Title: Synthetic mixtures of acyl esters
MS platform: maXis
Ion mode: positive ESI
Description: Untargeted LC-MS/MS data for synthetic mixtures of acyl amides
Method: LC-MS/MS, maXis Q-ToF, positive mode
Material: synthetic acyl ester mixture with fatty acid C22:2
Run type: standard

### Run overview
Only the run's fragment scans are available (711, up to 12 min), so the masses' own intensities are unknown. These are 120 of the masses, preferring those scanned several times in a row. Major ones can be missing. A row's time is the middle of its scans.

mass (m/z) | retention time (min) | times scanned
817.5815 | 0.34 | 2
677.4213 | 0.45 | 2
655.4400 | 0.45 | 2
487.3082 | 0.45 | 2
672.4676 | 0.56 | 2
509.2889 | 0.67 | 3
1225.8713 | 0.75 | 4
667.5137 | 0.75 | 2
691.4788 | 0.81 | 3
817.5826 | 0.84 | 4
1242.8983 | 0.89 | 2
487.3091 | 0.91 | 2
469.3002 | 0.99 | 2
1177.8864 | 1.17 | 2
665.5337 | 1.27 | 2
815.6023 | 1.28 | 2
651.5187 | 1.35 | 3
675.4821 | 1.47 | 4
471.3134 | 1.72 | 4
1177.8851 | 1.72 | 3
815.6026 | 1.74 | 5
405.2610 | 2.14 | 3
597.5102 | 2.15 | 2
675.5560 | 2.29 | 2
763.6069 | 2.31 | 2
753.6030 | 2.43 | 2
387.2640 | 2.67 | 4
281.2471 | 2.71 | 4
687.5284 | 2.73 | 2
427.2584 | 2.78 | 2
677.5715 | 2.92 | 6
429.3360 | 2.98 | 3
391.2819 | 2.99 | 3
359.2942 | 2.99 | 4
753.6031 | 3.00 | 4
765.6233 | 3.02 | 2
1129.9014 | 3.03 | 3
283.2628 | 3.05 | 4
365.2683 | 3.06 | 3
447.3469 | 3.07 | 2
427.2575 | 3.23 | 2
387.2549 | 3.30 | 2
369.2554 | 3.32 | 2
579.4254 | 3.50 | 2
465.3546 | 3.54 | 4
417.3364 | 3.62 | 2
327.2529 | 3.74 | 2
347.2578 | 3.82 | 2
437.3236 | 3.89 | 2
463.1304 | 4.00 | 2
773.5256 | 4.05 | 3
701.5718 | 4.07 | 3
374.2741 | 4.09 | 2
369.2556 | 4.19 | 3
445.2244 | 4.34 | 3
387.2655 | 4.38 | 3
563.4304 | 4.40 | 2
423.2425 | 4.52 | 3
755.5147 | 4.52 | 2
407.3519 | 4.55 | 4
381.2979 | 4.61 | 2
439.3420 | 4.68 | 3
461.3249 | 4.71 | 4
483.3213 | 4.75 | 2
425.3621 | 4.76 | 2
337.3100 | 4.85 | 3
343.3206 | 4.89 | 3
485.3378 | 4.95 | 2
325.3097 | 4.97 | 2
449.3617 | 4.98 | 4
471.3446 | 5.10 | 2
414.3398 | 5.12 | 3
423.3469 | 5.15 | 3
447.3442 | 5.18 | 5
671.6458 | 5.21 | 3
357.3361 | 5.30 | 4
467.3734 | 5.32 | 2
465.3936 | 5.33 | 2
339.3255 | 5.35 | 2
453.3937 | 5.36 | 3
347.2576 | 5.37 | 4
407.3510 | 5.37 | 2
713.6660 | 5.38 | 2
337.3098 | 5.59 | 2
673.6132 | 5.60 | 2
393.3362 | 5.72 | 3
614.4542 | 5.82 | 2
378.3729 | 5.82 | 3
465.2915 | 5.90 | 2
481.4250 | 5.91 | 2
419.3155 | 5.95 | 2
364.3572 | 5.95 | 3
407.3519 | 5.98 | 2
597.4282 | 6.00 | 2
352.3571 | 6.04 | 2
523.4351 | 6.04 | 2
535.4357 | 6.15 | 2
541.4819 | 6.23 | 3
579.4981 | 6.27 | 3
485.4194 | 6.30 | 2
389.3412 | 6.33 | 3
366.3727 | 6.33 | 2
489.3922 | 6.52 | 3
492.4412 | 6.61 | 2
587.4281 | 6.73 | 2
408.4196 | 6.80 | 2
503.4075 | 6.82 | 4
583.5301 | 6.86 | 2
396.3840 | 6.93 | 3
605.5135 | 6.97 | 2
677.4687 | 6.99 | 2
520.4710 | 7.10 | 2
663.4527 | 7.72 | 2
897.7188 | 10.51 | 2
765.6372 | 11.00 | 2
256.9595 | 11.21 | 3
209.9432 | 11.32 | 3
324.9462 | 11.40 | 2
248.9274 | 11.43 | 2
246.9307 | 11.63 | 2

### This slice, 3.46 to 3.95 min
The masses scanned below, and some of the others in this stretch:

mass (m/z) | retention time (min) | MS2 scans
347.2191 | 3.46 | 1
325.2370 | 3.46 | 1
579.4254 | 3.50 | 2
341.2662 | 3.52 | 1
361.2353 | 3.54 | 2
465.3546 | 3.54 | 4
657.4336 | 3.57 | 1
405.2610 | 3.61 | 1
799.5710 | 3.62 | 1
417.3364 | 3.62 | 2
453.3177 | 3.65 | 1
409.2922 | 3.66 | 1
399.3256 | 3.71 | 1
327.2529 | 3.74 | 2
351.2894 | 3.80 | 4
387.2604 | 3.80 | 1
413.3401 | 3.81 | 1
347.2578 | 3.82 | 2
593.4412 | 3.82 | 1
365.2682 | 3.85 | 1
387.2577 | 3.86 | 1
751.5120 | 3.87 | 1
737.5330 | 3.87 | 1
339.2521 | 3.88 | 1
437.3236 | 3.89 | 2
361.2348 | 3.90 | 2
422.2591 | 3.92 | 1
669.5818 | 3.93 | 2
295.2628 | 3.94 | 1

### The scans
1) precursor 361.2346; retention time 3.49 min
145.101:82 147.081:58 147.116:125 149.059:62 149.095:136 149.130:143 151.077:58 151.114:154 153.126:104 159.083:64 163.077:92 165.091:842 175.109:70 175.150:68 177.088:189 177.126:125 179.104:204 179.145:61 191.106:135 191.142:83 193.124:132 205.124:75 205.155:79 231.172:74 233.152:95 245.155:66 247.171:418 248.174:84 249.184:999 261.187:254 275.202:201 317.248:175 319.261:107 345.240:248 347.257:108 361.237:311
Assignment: No formula scored well. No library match.

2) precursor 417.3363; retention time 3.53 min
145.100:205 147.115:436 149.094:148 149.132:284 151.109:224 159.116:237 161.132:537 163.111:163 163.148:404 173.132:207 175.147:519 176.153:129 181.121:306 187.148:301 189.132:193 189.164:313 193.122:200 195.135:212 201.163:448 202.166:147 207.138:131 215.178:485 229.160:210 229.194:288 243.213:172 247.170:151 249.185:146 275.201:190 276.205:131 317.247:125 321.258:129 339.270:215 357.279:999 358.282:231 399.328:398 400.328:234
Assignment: Composition C27H45O3+; not identified further. Estimated probability 1.00.
Candidates for C27H46O4 [M+H-H2O]+, with the chance of each: 12% CC(C)OC(=O)CCC(C)C1CCC2C3CC(O)C4CC(O)CCC4(C)C3CCC12C (in silico); 12% CC(C)OC(=O)CCC(C)C1CCC2C3C(O)CC4CC(O)CCC4(C)C3CCC12C; 6% CC(C)OC1CC2CC(O)CCC2(C)C2CCC3(C)C(C(C)CCC(=O)O)CCC3C12; 70% none of these
Peak formulas, by exact mass: 159.116 C12H15+; 163.111 C11H15O+; 173.132 C13H17+; 181.121 C11H17O2+; 187.148 C14H19+; 189.164 C14H21+; 193.122 C12H17O2+; 201.163 C15H21+; 207.138 C13H19O2+; 215.178 C16H23+; 229.194 C17H25+; 247.170 C16H23O2+; 249.185 C16H25O2+; 275.201 C18H27O2+; 317.247 C21H33O2+; 321.258 C24H33+; 357.279 C24H37O2+ loss of C3H8O

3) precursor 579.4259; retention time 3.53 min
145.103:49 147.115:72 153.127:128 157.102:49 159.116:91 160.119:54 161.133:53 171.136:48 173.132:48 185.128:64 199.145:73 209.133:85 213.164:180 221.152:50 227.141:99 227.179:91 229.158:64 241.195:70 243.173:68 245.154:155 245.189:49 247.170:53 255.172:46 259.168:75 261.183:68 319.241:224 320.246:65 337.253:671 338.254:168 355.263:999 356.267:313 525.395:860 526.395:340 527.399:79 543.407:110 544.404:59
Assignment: C34H59O7+; most likely C34H58O7 as [M+H]+. No structure assigned. Much of the strong signal is not assigned to this ion.

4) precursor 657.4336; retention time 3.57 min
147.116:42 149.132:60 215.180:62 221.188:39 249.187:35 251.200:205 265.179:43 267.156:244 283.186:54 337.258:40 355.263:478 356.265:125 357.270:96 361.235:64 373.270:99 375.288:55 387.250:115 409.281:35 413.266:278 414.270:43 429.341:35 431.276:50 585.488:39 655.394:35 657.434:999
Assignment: No formula scored well. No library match.

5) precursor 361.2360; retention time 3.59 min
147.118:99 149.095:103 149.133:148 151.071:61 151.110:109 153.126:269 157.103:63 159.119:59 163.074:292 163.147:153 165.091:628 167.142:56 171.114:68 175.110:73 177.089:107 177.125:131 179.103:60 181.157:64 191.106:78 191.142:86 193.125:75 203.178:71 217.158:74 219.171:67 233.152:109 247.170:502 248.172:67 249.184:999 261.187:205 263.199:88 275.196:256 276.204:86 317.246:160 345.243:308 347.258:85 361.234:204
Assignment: Mass differences fit CO2 to 317.246. No formula scored well. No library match.

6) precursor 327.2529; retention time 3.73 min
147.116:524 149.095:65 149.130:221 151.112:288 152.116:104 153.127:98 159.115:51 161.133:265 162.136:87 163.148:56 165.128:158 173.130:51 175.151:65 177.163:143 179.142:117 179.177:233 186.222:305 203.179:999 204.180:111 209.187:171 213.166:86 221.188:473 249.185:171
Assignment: C19H35O4+; most likely C19H34O4 as [M+H]+. No structure assigned.

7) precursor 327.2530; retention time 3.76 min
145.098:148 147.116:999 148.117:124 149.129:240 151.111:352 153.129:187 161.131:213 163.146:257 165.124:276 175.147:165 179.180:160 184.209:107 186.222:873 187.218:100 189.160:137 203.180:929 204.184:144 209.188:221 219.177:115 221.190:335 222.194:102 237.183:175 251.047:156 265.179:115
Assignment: C19H35O4+; most likely C19H34O4 as [M+H]+. No structure assigned.

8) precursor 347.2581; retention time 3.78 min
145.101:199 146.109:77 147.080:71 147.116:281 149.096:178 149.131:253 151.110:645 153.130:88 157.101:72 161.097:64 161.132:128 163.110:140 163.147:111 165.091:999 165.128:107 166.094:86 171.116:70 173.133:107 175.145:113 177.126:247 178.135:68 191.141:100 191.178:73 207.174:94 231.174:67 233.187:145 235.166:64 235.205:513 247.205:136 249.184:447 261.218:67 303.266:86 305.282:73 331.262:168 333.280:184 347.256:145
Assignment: By mass alone: 173.133 C13H17+, 171.116 C13H15+, 165.128 C11H17O+, 157.101 C12H13+, 149.096 C10H13O+. No formula scored well. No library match.

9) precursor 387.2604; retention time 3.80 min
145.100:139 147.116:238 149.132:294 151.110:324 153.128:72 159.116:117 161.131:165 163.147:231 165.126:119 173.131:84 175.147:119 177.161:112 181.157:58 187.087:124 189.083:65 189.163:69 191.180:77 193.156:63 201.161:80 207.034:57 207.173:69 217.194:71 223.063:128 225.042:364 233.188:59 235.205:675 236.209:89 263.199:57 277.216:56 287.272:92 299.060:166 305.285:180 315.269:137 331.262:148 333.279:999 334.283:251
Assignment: By mass alone: 159.116 C12H15+. No formula scored well. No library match.

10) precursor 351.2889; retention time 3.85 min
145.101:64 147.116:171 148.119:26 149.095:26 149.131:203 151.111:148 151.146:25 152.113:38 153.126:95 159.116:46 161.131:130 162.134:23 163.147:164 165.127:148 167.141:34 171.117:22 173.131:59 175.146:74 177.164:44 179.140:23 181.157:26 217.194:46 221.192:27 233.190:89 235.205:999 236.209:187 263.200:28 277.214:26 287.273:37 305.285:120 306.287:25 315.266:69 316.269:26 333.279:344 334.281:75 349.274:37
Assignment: C22H39O3+; most likely C22H38O3 as [M+H]+. No structure assigned. Estimated probability 0.97.
Peak formulas, by exact mass: 159.116 C12H15+; 165.127 C11H17O+; 217.194 C16H25+; 233.190 C16H25O+; 235.205 C16H27O+; 315.266 C22H35O+ loss of 2 H2O

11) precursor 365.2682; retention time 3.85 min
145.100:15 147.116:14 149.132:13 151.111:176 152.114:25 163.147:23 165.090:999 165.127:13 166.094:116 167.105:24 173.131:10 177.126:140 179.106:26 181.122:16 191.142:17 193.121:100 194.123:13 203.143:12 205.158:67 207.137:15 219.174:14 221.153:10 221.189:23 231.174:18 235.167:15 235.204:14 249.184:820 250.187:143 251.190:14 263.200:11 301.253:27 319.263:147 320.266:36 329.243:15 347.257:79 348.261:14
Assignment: Composition C22H37O4+; not identified further. Estimated probability 0.99.
Peak formulas, by exact mass: 165.090 C10H13O2+; 177.126 C12H17O+; 193.121 C12H17O2+; 205.158 C14H21O+; 249.184 C16H25O2+; 319.263 C21H35O2+ loss of CH2O2; 347.257 C22H35O3+ loss of H2O

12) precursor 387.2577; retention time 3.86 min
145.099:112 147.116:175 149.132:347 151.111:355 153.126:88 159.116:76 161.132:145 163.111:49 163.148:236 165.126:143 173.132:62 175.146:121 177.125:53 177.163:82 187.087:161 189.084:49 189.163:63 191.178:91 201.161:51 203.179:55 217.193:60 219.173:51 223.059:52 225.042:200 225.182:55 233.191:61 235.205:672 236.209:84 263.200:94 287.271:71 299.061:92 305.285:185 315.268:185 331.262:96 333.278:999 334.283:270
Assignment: By mass alone: 173.132 C13H17+, 159.116 C12H15+. No formula scored well. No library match.

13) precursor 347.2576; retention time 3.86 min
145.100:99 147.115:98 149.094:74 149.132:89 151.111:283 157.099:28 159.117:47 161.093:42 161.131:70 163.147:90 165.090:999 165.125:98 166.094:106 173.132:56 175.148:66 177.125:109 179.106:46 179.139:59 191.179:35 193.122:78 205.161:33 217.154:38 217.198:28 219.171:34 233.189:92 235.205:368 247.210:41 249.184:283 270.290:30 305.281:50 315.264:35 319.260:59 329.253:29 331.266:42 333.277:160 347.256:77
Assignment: Composition C22H35O3+; not identified further. Another ion of the same compound would help confirm this. Estimated probability 0.92.
Peak formulas, by exact mass: 159.117 C12H15+; 165.090 C10H13O2+; 173.132 C13H17+; 179.106 C11H15O2+; 193.122 C12H17O2+; 233.189 C16H25O+; 235.205 C16H27O+; 249.184 C16H25O2+ loss of C6H10O; 347.256 C22H35O3+ precursor

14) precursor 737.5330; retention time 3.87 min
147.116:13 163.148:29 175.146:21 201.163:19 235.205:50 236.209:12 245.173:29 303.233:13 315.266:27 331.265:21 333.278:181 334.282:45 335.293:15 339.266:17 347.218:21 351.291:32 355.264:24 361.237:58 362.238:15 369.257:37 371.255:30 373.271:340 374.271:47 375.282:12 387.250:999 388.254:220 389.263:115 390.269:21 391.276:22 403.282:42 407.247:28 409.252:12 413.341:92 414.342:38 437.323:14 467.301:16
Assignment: Ion formula probably C44H74NaO7+. Estimated probability 0.66.
Peak formulas, by exact mass: 235.205 C16H27O+; 361.237 C22H33O4+; 387.250 C22H36NaO4+; 403.282 C23H40NaO4+; 413.341 C28H45O2+

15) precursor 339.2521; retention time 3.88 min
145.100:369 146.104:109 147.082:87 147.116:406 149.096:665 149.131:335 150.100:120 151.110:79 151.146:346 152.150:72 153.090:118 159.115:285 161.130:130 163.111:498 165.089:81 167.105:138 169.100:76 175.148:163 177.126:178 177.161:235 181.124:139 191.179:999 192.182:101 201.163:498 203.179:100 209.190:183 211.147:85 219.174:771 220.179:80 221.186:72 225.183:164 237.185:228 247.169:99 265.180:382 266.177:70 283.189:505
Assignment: Composition C20H35O4+; not identified further. Estimated probability 0.95.
Peak formulas, by exact mass: 149.096 C10H13O+; 153.090 C9H13O2+; 163.111 C11H15O+; 169.100 C13H13+; 191.179 C14H23+; 203.179 C15H23+; 209.190 C14H25O+; 219.174 C15H23O+; 225.183 C14H25O2+; 237.185 C15H25O2+; 265.180 C16H25O3+ loss of C4H10O; 283.189 C16H27O4+ loss of C4H8

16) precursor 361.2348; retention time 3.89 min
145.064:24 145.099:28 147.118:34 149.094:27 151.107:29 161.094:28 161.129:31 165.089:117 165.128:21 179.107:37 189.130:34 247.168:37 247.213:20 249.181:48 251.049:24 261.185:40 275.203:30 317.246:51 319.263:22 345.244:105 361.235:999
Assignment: Ion formula probably C20H34NaO4+. Estimated probability 0.79.
Peak formulas, by exact mass: 145.064 C10H9O+; 149.094 C8H14NaO+; 161.094 C9H14NaO+; 165.089 C8H14NaO2+; 165.128 C11H17O+; 179.107 C11H15O2+; 247.168 C16H23O2+; 249.181 C14H26NaO2+; 261.185 C17H25O2+; 317.246 C19H34NaO2+ loss of CO2; 361.235 C20H34NaO4+ precursor

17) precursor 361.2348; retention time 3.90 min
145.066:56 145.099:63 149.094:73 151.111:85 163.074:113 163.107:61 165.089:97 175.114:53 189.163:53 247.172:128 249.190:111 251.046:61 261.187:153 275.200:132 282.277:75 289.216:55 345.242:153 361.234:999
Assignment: Ion formula probably C20H34NaO4+. This scan alone may not settle the call.

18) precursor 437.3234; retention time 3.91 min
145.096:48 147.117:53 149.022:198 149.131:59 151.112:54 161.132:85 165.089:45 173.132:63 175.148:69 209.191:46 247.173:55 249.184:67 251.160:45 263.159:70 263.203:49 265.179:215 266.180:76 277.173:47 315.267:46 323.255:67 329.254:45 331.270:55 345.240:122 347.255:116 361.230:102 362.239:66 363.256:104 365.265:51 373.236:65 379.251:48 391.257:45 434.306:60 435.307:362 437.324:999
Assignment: By mass alone: 173.132 C13H17+. No formula scored well. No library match.

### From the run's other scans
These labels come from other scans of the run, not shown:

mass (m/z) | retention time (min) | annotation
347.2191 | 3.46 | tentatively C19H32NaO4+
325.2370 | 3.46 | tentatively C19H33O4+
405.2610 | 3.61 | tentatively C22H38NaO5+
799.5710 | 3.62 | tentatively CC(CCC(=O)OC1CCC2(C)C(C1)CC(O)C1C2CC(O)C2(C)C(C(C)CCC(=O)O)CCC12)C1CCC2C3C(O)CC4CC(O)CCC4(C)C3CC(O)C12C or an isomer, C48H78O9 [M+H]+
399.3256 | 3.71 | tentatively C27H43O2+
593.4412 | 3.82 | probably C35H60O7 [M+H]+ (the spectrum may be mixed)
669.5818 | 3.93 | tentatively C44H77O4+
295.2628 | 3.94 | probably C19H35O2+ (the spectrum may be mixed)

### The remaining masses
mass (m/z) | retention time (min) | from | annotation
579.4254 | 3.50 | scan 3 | probably C34H58O7 [M+H]+ (the spectrum may be mixed)
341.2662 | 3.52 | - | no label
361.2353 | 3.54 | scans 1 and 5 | no label
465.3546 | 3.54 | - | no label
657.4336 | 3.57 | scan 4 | no label
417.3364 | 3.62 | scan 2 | C27H45O3+
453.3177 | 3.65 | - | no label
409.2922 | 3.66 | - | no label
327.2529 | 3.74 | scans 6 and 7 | probably C19H34O4 [M+H]+
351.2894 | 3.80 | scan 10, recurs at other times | probably C22H38O3 [M+H]+ (perhaps background, or a peak's tail)
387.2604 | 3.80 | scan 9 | no label
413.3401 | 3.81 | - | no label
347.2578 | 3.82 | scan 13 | probably C22H35O3+
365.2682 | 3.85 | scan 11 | C22H37O4+
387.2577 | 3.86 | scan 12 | no label
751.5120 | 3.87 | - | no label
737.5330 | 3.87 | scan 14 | tentatively C44H74NaO7+
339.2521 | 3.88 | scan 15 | C20H35O4+
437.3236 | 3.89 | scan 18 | no label
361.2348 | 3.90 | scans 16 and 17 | tentatively C20H34NaO4+
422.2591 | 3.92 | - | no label